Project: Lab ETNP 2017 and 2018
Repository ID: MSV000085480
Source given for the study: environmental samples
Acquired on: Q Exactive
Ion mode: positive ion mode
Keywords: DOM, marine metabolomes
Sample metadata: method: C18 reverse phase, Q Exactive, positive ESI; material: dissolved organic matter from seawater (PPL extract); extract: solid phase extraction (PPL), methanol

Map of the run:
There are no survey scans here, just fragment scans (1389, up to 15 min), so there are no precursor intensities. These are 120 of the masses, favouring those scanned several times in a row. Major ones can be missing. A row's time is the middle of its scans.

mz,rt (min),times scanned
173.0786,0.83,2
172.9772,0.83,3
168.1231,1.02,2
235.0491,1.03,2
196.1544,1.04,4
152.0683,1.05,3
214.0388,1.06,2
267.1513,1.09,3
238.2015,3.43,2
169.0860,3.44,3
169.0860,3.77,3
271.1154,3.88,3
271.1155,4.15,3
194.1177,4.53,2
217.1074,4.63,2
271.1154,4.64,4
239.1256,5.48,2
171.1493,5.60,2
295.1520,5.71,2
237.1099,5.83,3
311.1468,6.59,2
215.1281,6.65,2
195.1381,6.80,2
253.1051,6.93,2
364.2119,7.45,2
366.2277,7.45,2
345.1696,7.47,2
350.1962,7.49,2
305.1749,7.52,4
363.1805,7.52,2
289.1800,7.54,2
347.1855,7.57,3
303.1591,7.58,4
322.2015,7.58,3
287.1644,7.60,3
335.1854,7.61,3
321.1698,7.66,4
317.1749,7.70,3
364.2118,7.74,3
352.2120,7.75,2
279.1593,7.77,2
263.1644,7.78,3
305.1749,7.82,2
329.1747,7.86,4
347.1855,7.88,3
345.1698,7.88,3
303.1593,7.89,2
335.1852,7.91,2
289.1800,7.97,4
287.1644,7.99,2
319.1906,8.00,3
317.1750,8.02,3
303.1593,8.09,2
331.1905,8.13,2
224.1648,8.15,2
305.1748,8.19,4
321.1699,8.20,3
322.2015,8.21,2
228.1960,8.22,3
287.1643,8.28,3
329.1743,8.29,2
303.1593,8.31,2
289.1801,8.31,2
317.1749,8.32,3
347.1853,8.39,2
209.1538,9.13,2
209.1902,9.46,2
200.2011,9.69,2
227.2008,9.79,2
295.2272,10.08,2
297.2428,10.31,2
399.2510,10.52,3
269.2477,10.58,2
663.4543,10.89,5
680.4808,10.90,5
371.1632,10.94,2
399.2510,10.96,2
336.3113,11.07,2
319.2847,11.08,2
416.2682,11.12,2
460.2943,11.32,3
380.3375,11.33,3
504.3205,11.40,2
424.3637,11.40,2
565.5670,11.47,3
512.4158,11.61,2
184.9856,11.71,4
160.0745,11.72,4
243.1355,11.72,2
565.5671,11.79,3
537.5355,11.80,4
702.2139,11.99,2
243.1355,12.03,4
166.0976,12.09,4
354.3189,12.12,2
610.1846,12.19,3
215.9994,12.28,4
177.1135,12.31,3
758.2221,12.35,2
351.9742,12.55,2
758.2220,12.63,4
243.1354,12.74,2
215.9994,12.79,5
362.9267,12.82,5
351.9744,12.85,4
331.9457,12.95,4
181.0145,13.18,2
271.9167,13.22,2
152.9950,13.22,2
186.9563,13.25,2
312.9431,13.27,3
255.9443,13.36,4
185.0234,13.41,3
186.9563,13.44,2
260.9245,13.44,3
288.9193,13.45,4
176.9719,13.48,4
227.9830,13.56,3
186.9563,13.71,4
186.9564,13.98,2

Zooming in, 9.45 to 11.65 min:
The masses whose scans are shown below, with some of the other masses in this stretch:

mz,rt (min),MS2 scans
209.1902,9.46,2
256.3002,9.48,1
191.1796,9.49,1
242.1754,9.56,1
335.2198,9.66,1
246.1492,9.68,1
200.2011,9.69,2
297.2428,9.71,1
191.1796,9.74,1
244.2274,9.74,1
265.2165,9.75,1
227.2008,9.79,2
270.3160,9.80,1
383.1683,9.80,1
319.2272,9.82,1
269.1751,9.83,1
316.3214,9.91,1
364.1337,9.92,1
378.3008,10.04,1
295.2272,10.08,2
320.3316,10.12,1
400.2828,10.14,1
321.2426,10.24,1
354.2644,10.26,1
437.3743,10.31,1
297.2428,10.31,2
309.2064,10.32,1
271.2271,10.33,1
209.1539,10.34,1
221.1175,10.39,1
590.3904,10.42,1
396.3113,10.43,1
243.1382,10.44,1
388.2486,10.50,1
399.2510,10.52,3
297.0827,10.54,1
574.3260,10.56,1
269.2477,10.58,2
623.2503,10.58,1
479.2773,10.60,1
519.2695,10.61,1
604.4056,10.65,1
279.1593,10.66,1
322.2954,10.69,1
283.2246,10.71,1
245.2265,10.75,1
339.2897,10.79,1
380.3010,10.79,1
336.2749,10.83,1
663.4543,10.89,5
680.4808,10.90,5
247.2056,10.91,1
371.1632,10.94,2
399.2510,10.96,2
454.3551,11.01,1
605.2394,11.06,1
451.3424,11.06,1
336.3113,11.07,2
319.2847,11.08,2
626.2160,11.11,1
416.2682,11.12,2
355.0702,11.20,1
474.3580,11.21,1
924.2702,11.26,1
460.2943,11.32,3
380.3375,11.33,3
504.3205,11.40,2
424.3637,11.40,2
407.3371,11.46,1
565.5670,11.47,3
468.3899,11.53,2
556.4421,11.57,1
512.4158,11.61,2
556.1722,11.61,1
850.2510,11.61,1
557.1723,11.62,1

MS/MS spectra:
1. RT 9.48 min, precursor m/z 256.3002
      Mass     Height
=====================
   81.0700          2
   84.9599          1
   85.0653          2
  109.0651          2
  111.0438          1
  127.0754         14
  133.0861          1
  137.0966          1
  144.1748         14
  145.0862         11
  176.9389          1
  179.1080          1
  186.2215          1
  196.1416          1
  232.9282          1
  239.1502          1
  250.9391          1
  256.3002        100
Ion formula probably C17H38N+.

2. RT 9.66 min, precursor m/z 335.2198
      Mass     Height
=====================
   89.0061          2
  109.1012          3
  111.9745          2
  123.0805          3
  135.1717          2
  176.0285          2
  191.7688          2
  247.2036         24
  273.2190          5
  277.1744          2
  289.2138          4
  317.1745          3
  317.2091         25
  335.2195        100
Ion C18H32NaO4+, likely [M+Na]+ of C18H32O4; structure open. Estimated probability 0.96.
Annotated peaks: m/z 335.2195 C18H32NaO4+ precursor | m/z 317.2091 C18H30NaO3+ (loss of H2O) | m/z 289.2138 C17H30NaO2+ (loss of CH2O2) | m/z 273.2190 C17H30NaO+ (loss of CH2O3) | m/z 247.2036 C15H28NaO+ (loss of C3H4O3) | m/z 123.0805 C8H11O+ | m/z 109.1012 C8H13+

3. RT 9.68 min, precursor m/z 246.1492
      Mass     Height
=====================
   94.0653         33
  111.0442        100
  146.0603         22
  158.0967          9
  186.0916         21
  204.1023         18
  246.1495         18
Ion C15H20NO2+, likely [M+H]+ of C15H19NO2; structure open. Estimated probability 0.82.
Annotated peaks: m/z 246.1495 C15H20NO2+ precursor | m/z 204.1023 C12H14NO2+ (loss of C3H6) | m/z 186.0916 C12H12NO+ (loss of C3H8O) | m/z 158.0967 C11H12N+ (loss of C4H8O2) | m/z 146.0603 C9H8NO+ | m/z 111.0442 C6H7O2+ | m/z 94.0653 C6H8N+

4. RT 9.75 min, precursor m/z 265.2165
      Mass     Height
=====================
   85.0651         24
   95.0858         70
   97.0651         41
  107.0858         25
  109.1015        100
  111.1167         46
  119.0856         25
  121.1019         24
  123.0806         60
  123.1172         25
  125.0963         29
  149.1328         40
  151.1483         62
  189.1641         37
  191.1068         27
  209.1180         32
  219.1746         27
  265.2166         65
Ion formula C17H29O2+; adduct and structure open. Estimated probability 1.00.
Annotated peaks: m/z 265.2166 C17H29O2+ precursor | m/z 219.1746 C15H23O+ (loss of C2H6O) | m/z 189.1641 C14H21+ (loss of C3H8O2) | m/z 151.1483 C11H19+ | m/z 149.1328 C11H17+ | m/z 125.0963 C8H13O+ | m/z 123.1172 C9H15+ | m/z 123.0806 C8H11O+ | m/z 121.1019 C9H13+ | m/z 119.0856 C9H11+ | m/z 111.1167 C8H15+ | m/z 109.1015 C8H13+ | m/z 107.0858 C8H11+ | m/z 97.0651 C6H9O+ | m/z 95.0858 C7H11+ | m/z 85.0651 C5H9O+

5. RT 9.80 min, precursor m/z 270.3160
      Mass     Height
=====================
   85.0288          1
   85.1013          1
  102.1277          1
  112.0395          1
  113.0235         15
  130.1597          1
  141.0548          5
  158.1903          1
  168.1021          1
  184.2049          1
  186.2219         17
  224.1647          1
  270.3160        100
Ion formula C18H40N+; adduct and structure open.

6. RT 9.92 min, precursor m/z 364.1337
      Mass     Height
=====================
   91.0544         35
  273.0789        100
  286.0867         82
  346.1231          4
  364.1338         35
Ion formula probably C25H18NO2+. Estimated probability 0.62.
Annotated peaks: m/z 364.1338 C25H18NO2+ precursor | m/z 286.0867 C19H12NO2+ (loss of C6H6) | m/z 273.0789 C18H11NO2+• | m/z 91.0544 C7H7+

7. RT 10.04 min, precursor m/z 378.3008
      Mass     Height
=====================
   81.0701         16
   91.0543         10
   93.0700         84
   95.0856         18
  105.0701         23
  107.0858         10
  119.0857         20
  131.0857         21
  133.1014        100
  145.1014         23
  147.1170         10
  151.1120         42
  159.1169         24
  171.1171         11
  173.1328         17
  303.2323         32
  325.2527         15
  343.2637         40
Level 3: related to the [M+NH4]+ ion of Androsterone, CC12CCC3C(CCC4CC(O)CCC43C)C1CCC2=O, with +C4H6O (+70.0419 Da). Formula C23H36O3, [M+NH4]+. The scaffold is a hypothesis.
Annotated peaks: m/z 325.2527 C23H33O+ (loss of 2 H2O + NH3) | m/z 173.1328 C13H17+ | m/z 171.1171 C13H15+ | m/z 159.1169 C12H15+ | m/z 151.1120 C10H15O+ | m/z 147.1170 C11H15+ | m/z 145.1014 C11H13+ | m/z 133.1014 C10H13+ | m/z 131.0857 C10H11+ | m/z 119.0857 C9H11+ | m/z 107.0858 C8H11+ | m/z 105.0701 C8H9+ | m/z 95.0856 C7H11+ | m/z 93.0700 C7H9+ | m/z 91.0543 C7H7+ | m/z 81.0701 C6H9+

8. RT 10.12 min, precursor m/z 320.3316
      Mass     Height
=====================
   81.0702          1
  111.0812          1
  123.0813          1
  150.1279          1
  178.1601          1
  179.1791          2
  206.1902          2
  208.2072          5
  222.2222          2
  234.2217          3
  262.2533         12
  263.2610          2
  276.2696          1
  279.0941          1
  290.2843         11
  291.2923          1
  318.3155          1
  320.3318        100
Ion formula C22H42N+; adduct and structure open. Estimated probability 0.98.
Annotated peaks: m/z 320.3318 C22H42N+ precursor | m/z 290.2843 C20H36N+ (loss of C2H6) | m/z 276.2696 C19H34N+ (loss of C3H8) | m/z 262.2533 C18H32N+ (loss of C4H10) | m/z 234.2217 C16H28N+ (loss of C6H14) | m/z 222.2222 C15H28N+ (loss of C7H14) | m/z 208.2072 C14H26N+ | m/z 206.1902 C14H24N+ | m/z 179.1791 C13H23+ | m/z 178.1601 C12H20N+ | m/z 150.1279 C10H16N+ | m/z 81.0702 C6H9+

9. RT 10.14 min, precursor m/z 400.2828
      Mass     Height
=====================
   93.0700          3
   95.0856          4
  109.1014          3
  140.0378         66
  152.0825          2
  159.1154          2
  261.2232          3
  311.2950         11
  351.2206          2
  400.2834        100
Ion formula probably C23H39NNaO3+. Another ion of the same compound would help confirm this.

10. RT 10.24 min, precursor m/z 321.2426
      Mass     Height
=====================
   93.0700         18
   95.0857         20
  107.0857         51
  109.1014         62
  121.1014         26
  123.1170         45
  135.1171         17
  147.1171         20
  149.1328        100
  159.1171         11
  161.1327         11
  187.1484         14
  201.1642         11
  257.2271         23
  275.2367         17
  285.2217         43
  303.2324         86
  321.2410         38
Ion formula C20H33O3+; adduct and structure open. Estimated probability 1.00. Class: Prenol lipids.
Annotated peaks: m/z 321.2410 C20H33O3+ precursor | m/z 303.2324 C20H31O2+ (loss of H2O) | m/z 285.2217 C20H29O+ (loss of 2 H2O) | m/z 275.2367 C19H31O+ (loss of CH2O2) | m/z 257.2271 C19H29+ (loss of CH2O2 + H2O) | m/z 201.1642 C15H21+ | m/z 187.1484 C14H19+ | m/z 161.1327 C12H17+ | m/z 159.1171 C12H15+ | m/z 149.1328 C11H17+ | m/z 147.1171 C11H15+ | m/z 135.1171 C10H15+ | m/z 123.1170 C9H15+ | m/z 121.1014 C9H13+ | m/z 109.1014 C8H13+ | m/z 107.0857 C8H11+ | m/z 95.0857 C7H11+ | m/z 93.0700 C7H9+

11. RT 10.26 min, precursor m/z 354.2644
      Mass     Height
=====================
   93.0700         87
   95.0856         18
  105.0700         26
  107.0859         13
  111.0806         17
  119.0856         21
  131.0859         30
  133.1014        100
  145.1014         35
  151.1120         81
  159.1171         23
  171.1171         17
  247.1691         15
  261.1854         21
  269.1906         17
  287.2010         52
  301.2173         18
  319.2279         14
Ion formula C20H36NO4+; adduct and structure open. Estimated probability 0.99.
Annotated peaks: m/z 319.2279 C20H31O3+ (loss of H2O + NH3) | m/z 301.2173 C20H29O2+ (loss of 2 H2O + NH3) | m/z 287.2010 C19H27O2+ | m/z 269.1906 C19H25O+ | m/z 261.1854 C17H25O2+ | m/z 171.1171 C13H15+ | m/z 159.1171 C12H15+ | m/z 151.1120 C10H15O+ | m/z 145.1014 C11H13+ | m/z 133.1014 C10H13+ | m/z 131.0859 C10H11+ | m/z 119.0856 C9H11+ | m/z 111.0806 C7H11O+ | m/z 107.0859 C8H11+ | m/z 105.0700 C8H9+ | m/z 95.0856 C7H11+ | m/z 93.0700 C7H9+

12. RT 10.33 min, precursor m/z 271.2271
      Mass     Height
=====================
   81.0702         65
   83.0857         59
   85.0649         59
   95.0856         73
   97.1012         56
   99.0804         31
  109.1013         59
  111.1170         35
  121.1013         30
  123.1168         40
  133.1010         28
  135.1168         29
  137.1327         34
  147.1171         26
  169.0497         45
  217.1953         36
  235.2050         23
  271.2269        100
Ion C16H31O3+, likely [M+H]+ of C16H30O3; structure open. Estimated probability 0.91.
Annotated peaks: m/z 271.2269 C16H31O3+ precursor | m/z 235.2050 C16H27O+ (loss of 2 H2O) | m/z 217.1953 C16H25+ (loss of 3 H2O) | m/z 147.1171 C11H15+ | m/z 137.1327 C10H17+ | m/z 135.1168 C10H15+ | m/z 133.1010 C10H13+ | m/z 123.1168 C9H15+ | m/z 121.1013 C9H13+ | m/z 111.1170 C8H15+ | m/z 109.1013 C8H13+ | m/z 99.0804 C6H11O+ | m/z 97.1012 C7H13+ | m/z 95.0856 C7H11+ | m/z 85.0649 C5H9O+ | m/z 83.0857 C6H11+ | m/z 81.0702 C6H9+

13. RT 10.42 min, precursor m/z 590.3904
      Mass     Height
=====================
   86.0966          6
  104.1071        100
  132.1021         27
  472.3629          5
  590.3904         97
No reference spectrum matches. Tentative formulas, best first: C30H56NO10+, score 0.83. Low-mass fragments fit 132.1021 C6H14NO2+, 104.1071 C5H14NO+, 86.0966 C5H12N+.

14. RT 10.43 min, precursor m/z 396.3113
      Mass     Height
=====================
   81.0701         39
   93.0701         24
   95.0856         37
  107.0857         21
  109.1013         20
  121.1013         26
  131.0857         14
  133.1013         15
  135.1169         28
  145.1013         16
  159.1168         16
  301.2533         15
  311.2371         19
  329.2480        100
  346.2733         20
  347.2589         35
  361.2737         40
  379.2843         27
Ion formula C23H42NO4+; adduct and structure open. Estimated probability 0.98.
Annotated peaks: m/z 379.2843 C23H39O4+ (loss of NH3) | m/z 361.2737 C23H37O3+ (loss of H2O + NH3) | m/z 347.2589 C22H35O3+ | m/z 346.2733 C22H36NO2+ | m/z 329.2480 C22H33O2+ | m/z 311.2371 C22H31O+ | m/z 301.2533 C21H33O+ | m/z 159.1168 C12H15+ | m/z 145.1013 C11H13+ | m/z 135.1169 C10H15+ | m/z 133.1013 C10H13+ | m/z 131.0857 C10H11+ | m/z 121.1013 C9H13+ | m/z 109.1013 C8H13+ | m/z 107.0857 C8H11+ | m/z 95.0856 C7H11+ | m/z 93.0701 C7H9+ | m/z 81.0701 C6H9+

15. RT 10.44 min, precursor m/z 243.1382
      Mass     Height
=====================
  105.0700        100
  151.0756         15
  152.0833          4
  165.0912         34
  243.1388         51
Ion formula C16H19O2+; adduct and structure open. Estimated probability 1.00. Class: Stilbenes.
Annotated peaks: m/z 243.1388 C16H19O2+ precursor | m/z 165.0912 C10H13O2+ (loss of C6H6) | m/z 151.0756 C9H11O2+ (loss of C7H8) | m/z 105.0700 C8H9+

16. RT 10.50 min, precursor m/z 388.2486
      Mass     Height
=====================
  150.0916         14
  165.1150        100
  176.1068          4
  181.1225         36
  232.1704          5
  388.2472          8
Ion formula probably C23H34NO4+. Another ion of the same compound would help confirm this. Estimated probability 0.61.
Annotated peaks: m/z 388.2472 C23H34NO4+ precursor | m/z 232.1704 C15H22NO+ | m/z 181.1225 C11H17O2+ | m/z 165.1150 C10H15NO+• | m/z 150.0916 C9H12NO+

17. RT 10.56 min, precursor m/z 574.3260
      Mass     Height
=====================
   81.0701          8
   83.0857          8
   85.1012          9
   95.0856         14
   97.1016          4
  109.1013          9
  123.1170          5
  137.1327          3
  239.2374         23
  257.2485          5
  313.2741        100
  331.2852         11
A weak lead: SQMG 16:0, C25H48O11S, [M+NH4]+. Estimated probability 0.59.
Annotated peaks: m/z 331.2852 C19H39O4+ | m/z 313.2741 C19H37O3+ | m/z 257.2485 C16H33O2+ | m/z 239.2374 C16H31O+ | m/z 123.1170 C9H15+ | m/z 109.1013 C8H13+ | m/z 97.1016 C7H13+ | m/z 95.0856 C7H11+ | m/z 85.1012 C6H13+ | m/z 83.0857 C6H11+ | m/z 81.0701 C6H9+

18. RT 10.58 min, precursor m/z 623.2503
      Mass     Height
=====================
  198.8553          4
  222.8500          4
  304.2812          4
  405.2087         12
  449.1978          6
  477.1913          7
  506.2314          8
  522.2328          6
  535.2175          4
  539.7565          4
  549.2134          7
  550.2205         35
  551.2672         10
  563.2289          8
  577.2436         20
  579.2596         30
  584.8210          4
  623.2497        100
Ion C35H35N4O7+, likely [M+H]+ of C35H34N4O7; structure open. Estimated probability 0.88. Class: Tetrapyrroles and derivatives.
Annotated peaks: m/z 623.2497 C35H35N4O7+ precursor | m/z 579.2596 C34H35N4O5+ (loss of CO2) | m/z 577.2436 C34H33N4O5+ (loss of CH2O2) | m/z 563.2289 C33H31N4O5+ (loss of C2H4O2) | m/z 551.2672 C33H35N4O4+ (loss of C2O3) | m/z 550.2205 C32H30N4O5+• | m/z 549.2134 C32H29N4O5+ (loss of C3H6O2) | m/z 535.2175 C28H31N4O7+ (loss of C7H4) | m/z 405.2087 C27H25N4+

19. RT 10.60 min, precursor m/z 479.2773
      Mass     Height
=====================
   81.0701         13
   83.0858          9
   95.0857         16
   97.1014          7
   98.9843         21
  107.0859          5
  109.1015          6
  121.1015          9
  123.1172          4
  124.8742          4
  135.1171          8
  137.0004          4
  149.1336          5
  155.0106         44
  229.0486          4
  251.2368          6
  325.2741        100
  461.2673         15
Ion formula C23H44O8P+; adduct and structure open. Estimated probability 0.91. Class: Glycerophospholipids.
Annotated peaks: m/z 461.2673 C23H42O7P+ (loss of H2O) | m/z 325.2741 C20H37O3+ | m/z 251.2368 C17H31O+ | m/z 155.0106 C3H8O5P+ | m/z 149.1336 C11H17+ | m/z 135.1171 C10H15+ | m/z 121.1015 C9H13+ | m/z 109.1015 C8H13+ | m/z 107.0859 C8H11+ | m/z 98.9843 H4O4P+ | m/z 97.1014 C7H13+ | m/z 95.0857 C7H11+ | m/z 83.0858 C6H11+ | m/z 81.0701 C6H9+

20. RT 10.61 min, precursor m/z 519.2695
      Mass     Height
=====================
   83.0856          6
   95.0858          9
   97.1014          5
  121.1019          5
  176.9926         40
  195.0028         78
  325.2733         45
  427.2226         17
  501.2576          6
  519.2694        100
Ion C23H45NaO9P+, likely [M+Na]+ of C23H45O9P; structure open. Estimated probability 0.99. Class: Glycerophospholipids.
Annotated peaks: m/z 519.2694 C23H45NaO9P+ precursor | m/z 501.2576 C23H43NaO8P+ (loss of H2O) | m/z 427.2226 C20H37NaO6P+ (loss of C3H8O3) | m/z 325.2733 C20H37O3+ | m/z 195.0028 C3H9NaO6P+ | m/z 176.9926 C3H7NaO5P+ | m/z 121.1019 C9H13+ | m/z 97.1014 C7H13+ | m/z 95.0858 C7H11+ | m/z 83.0856 C6H11+

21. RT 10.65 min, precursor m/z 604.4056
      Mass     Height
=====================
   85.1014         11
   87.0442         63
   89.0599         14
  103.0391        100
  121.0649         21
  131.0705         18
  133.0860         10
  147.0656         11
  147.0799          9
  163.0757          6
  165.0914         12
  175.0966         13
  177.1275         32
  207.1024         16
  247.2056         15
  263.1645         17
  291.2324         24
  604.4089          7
Tentatively CCCCCCCCCc1ccc(OCCOCCOCCOCCOCCOCCOCCOCC(=O)O)cc1 or a related isomer (C31H54O10, [M+NH4]+). Estimated probability 0.52. Class: Phenol ethers.
Annotated peaks: m/z 604.4089 C31H58NO10+ precursor | m/z 291.2324 C19H31O2+ | m/z 263.1645 C16H23O3+ | m/z 247.2056 C17H27O+ | m/z 207.1024 C12H15O3+ | m/z 177.1275 C12H17O+ | m/z 175.0966 C8H15O4+ | m/z 165.0914 C10H13O2+ | m/z 163.0757 C10H11O2+ | m/z 147.0799 C10H11O+ | m/z 147.0656 C6H11O4+ | m/z 133.0860 C6H13O3+ | m/z 131.0705 C6H11O3+ | m/z 121.0649 C8H9O+ | m/z 103.0391 C4H7O3+ | m/z 89.0599 C4H9O2+ | m/z 87.0442 C4H7O2+ | m/z 85.1014 C6H13+
Possible structures for C31H54O10 [M+NH4]+ (probability): 0.39 CCCCCCCCCc1ccc(OCCOCCOCCOCCOCCOCCOCCOCC(=O)O)cc1 | 0.05 CCC(C)CCC(CC)c1ccc(OCCOCCOCCOCCOCCOCCOCCOCC(=O)O)cc1 | 0.03 CCCCCCC(C)(C)c1ccc(OCCOCCOCCOCCOCCOCCOCCOCC(=O)O)cc1 (in silico) | 0.53 something else

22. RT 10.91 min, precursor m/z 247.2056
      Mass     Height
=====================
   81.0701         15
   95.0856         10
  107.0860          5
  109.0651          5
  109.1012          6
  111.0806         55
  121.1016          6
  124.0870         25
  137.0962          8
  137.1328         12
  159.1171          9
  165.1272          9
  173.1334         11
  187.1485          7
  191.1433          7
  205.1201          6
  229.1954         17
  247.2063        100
Ion C17H27O+, likely [M+H]+ of C17H26O; structure open. Estimated probability 0.93. Class: Prenol lipids.
Annotated peaks: m/z 247.2063 C17H27O+ precursor | m/z 229.1954 C17H25+ (loss of H2O) | m/z 191.1433 C13H19O+ (loss of C4H8) | m/z 187.1485 C14H19+ (loss of C3H8O) | m/z 173.1334 C13H17+ (loss of C4H10O) | m/z 165.1272 C11H17O+ (loss of C6H10) | m/z 159.1171 C12H15+ (loss of C5H12O) | m/z 137.1328 C10H17+ | m/z 137.0962 C9H13O+ | m/z 121.1016 C9H13+ | m/z 111.0806 C7H11O+ | m/z 109.1012 C8H13+ | m/z 109.0651 C7H9O+ | m/z 107.0860 C8H11+ | m/z 95.0856 C7H11+ | m/z 81.0701 C6H9+

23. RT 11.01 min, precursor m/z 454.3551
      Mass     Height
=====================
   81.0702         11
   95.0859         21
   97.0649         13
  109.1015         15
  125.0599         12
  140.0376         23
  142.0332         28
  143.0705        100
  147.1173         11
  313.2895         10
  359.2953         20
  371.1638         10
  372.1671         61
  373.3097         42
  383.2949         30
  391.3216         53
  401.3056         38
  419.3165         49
Ion C26H48NO5+, likely [M+NH4]+ of C26H44O5; structure open. Estimated probability 0.95.
Annotated peaks: m/z 419.3165 C26H43O4+ (loss of H2O + NH3) | m/z 401.3056 C26H41O3+ (loss of 2 H2O + NH3) | m/z 391.3216 C25H43O3+ (loss of CH5NO2) | m/z 383.2949 C26H39O2+ | m/z 373.3097 C25H41O2+ | m/z 359.2953 C24H39O2+ | m/z 313.2895 C23H37+ | m/z 147.1173 C11H15+ | m/z 143.0705 C7H11O3+ | m/z 125.0599 C7H9O2+ | m/z 109.1015 C8H13+ | m/z 97.0649 C6H9O+ | m/z 95.0859 C7H11+ | m/z 81.0702 C6H9+

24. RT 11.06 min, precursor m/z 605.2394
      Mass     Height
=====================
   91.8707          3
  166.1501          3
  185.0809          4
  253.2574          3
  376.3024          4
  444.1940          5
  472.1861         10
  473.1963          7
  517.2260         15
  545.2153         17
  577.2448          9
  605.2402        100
Ion formula probably C34H37O10+.

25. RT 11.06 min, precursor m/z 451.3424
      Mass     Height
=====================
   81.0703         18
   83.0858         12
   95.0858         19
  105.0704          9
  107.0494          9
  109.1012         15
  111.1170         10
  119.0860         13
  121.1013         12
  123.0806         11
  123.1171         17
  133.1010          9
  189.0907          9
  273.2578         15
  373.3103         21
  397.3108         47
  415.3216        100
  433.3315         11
Ion formula C27H47O5+; adduct and structure open. Estimated probability 1.00.
Annotated peaks: m/z 433.3315 C27H45O4+ (loss of H2O) | m/z 415.3216 C27H43O3+ (loss of 2 H2O) | m/z 397.3108 C27H41O2+ (loss of 3 H2O) | m/z 373.3103 C25H41O2+ (loss of C2H6O3) | m/z 273.2578 C20H33+ | m/z 189.0907 C12H13O2+ | m/z 133.1010 C10H13+ | m/z 123.1171 C9H15+ | m/z 123.0806 C8H11O+ | m/z 121.1013 C9H13+ | m/z 119.0860 C9H11+ | m/z 111.1170 C8H15+ | m/z 109.1012 C8H13+ | m/z 107.0494 C7H7O+ | m/z 105.0704 C8H9+ | m/z 95.0858 C7H11+ | m/z 83.0858 C6H11+ | m/z 81.0703 C6H9+

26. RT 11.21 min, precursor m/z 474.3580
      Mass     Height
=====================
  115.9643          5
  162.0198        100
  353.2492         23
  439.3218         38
Ion formula probably C29H48NO4+.

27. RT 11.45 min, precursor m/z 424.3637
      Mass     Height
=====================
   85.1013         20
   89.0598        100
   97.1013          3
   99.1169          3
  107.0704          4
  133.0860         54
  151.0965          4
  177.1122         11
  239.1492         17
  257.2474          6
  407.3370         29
[M+NH4]+ of C22H46O6; probably Laureth-5, CCCCCCCCCCCCOCCOCCOCCOCCOCCO or a near isomer. Estimated probability 0.82. Class: Organooxygen compounds.
Annotated peaks: m/z 407.3370 C22H47O6+ (loss of NH3) | m/z 239.1492 C10H23O6+ | m/z 85.1013 C6H13+

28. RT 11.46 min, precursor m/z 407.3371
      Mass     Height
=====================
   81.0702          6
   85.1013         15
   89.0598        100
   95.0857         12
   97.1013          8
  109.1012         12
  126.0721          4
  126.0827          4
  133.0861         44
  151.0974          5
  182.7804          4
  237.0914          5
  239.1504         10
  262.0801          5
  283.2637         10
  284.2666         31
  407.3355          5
Comes out with scan 27, and together they fit one molecule, C22H46O6, as [M+NH4]+ there and [M+H]+ here. Tentatively Laureth-5, CCCCCCCCCCCCOCCOCCOCCOCCOCCO or a related isomer (C22H46O6, [M+H]+). Estimated probability 0.60. Class: Organooxygen compounds.
Annotated peaks: m/z 407.3355 C22H47O6+ precursor | m/z 151.0974 C6H15O4+ | m/z 109.1012 C8H13+ | m/z 97.1013 C7H13+ | m/z 95.0857 C7H11+ | m/z 85.1013 C6H13+ | m/z 81.0702 C6H9+
Possible structures for C22H46O6 [M+H]+ (probability): 0.31 Laureth-5, CCCCCCCCCCCCOCCOCCOCCOCCOCCO | 0.04 CCCCCCCCC(C)CCOCCOCCOCCOCCOCCO | 0.03 CCCCCCCCCC(C)COCCOCCOCCOCCOCCO | 0.62 something else

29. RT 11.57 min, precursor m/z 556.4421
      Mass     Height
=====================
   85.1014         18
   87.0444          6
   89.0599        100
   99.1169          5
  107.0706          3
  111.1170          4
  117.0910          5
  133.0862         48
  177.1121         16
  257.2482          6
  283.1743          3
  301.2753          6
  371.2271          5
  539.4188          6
Ion formula C28H62NO9+; adduct and structure open. Estimated probability 1.00. Class: Organooxygen compounds.
Annotated peaks: m/z 371.2271 C16H35O9+ | m/z 301.2753 C18H37O3+ | m/z 257.2482 C16H33O2+ | m/z 177.1121 C8H17O4+ | m/z 133.0862 C6H13O3+ | m/z 117.0910 C6H13O2+ | m/z 111.1170 C8H15+ | m/z 99.1169 C7H15+ | m/z 89.0599 C4H9O2+ | m/z 87.0444 C4H7O2+ | m/z 85.1014 C6H13+

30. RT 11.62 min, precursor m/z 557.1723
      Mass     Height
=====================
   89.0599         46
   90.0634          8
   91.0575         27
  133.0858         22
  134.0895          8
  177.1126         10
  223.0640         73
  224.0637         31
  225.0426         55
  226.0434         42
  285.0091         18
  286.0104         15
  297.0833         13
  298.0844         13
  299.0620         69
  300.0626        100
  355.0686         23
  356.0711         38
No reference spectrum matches. Formula: undetermined. Low-mass fragments fit 133.0858 C6H13O3+, 89.0599 C4H9O2+.

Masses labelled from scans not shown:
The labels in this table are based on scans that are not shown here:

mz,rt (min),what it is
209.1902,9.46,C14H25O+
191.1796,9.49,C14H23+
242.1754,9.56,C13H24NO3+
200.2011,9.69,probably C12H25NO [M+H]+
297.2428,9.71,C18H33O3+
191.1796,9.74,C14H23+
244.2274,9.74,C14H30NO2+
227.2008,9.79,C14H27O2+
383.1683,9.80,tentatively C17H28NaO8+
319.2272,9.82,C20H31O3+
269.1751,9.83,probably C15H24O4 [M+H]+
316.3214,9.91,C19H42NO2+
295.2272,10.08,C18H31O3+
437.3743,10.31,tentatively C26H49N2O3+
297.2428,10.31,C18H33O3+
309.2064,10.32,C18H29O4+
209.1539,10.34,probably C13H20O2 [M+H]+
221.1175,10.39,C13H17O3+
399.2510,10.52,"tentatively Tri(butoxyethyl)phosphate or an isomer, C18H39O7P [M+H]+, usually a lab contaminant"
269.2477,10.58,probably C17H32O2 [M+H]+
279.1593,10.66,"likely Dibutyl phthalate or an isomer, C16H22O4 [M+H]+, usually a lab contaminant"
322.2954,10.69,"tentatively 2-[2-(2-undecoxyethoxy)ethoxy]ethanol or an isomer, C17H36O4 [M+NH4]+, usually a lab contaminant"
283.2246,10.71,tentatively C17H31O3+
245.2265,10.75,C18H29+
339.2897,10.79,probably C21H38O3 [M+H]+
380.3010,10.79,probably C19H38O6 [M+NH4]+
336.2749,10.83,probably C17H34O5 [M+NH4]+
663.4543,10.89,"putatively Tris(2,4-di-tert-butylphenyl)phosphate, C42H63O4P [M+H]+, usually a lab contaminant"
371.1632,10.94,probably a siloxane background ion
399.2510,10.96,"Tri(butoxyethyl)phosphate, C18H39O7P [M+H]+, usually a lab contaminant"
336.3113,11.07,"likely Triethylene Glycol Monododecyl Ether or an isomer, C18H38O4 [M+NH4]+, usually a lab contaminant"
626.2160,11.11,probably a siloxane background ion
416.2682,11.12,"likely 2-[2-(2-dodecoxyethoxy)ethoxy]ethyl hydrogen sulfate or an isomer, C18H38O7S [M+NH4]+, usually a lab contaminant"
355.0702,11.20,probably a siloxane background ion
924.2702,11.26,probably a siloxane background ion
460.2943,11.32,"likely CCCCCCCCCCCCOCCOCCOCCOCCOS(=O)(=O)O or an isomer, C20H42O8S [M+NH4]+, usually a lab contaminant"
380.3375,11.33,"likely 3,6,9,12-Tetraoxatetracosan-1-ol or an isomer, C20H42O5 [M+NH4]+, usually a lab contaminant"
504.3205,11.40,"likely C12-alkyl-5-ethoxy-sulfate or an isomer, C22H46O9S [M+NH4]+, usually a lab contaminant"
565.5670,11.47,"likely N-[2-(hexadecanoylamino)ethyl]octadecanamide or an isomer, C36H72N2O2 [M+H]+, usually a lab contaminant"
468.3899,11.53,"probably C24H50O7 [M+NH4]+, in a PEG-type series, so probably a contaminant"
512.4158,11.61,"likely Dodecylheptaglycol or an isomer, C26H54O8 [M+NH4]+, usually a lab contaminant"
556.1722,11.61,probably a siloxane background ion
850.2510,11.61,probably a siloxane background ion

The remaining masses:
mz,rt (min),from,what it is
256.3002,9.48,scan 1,tentatively C17H38N+
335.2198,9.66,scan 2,probably C18H32O4 [M+Na]+
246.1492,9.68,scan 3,probably C15H19NO2 [M+H]+
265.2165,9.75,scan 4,C17H29O2+
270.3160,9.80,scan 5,probably C18H40N+
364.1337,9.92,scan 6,tentatively C25H18NO2+
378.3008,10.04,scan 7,probably C23H36O3 [M+NH4]+
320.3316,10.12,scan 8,C22H42N+
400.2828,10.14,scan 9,tentatively C23H39NNaO3+
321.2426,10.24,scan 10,C20H33O3+
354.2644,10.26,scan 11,C20H36NO4+
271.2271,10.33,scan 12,probably C16H30O3 [M+H]+
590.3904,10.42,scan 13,unassigned
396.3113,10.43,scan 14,C23H42NO4+
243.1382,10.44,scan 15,C16H19O2+
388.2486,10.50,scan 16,tentatively C23H34NO4+
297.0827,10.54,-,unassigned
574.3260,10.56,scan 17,"tentatively SQMG 16:0, C25H48O11S [M+NH4]+"
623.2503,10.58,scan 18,probably C35H34N4O7 [M+H]+
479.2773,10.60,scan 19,C23H44O8P+
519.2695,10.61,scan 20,probably C23H45O9P [M+Na]+
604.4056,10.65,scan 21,"tentatively CCCCCCCCCc1ccc(OCCOCCOCCOCCOCCOCCOCCOCC(=O)O)cc1 or an isomer, C31H54O10 [M+NH4]+, usually a lab contaminant"
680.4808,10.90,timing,"probably [M+NH4]+ of the molecule that gives 663.4543 (putatively Tris(2,4-di-tert-butylphenyl)phosphate), usually a lab contaminant"
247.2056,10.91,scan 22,probably C17H26O [M+H]+
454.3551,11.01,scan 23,probably C26H44O5 [M+NH4]+
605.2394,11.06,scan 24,tentatively C34H37O10+
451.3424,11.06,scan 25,C27H47O5+
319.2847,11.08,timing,"probably [M+H]+ of the molecule that gives 336.3113 (likely Triethylene Glycol Monododecyl Ether or an isomer), usually a lab contaminant"
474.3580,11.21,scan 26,tentatively C29H48NO4+
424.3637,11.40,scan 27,"likely Laureth-5 or an isomer, C22H46O6 [M+NH4]+, usually a lab contaminant"
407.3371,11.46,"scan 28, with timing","probably [M+H]+ of the molecule that gives 424.3637 (likely Laureth-5 or an isomer), usually a lab contaminant"
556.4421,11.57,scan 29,"C28H62NO9+, in a PEG-type series, so probably a contaminant"
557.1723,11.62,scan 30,unassigned

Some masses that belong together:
- At 10.89 min, 2 masses probably come from one molecule, putatively Tris(2,4-di-tert-butylphenyl)phosphate (C42H63O4P), usually a lab contaminant: 663.4543 [M+H]+ and 680.4808 [M+NH4]+.
- At 11.07 min, 2 masses probably come from one molecule, likely Triethylene Glycol Monododecyl Ether or an isomer (C18H38O4), usually a lab contaminant: 336.3113 [M+NH4]+ and 319.2847 [M+H]+.
- At 11.40 min, 2 masses probably come from one molecule, likely Laureth-5 or an isomer (C22H46O6), usually a lab contaminant: 424.3637 [M+NH4]+ and 407.3371 [M+H]+.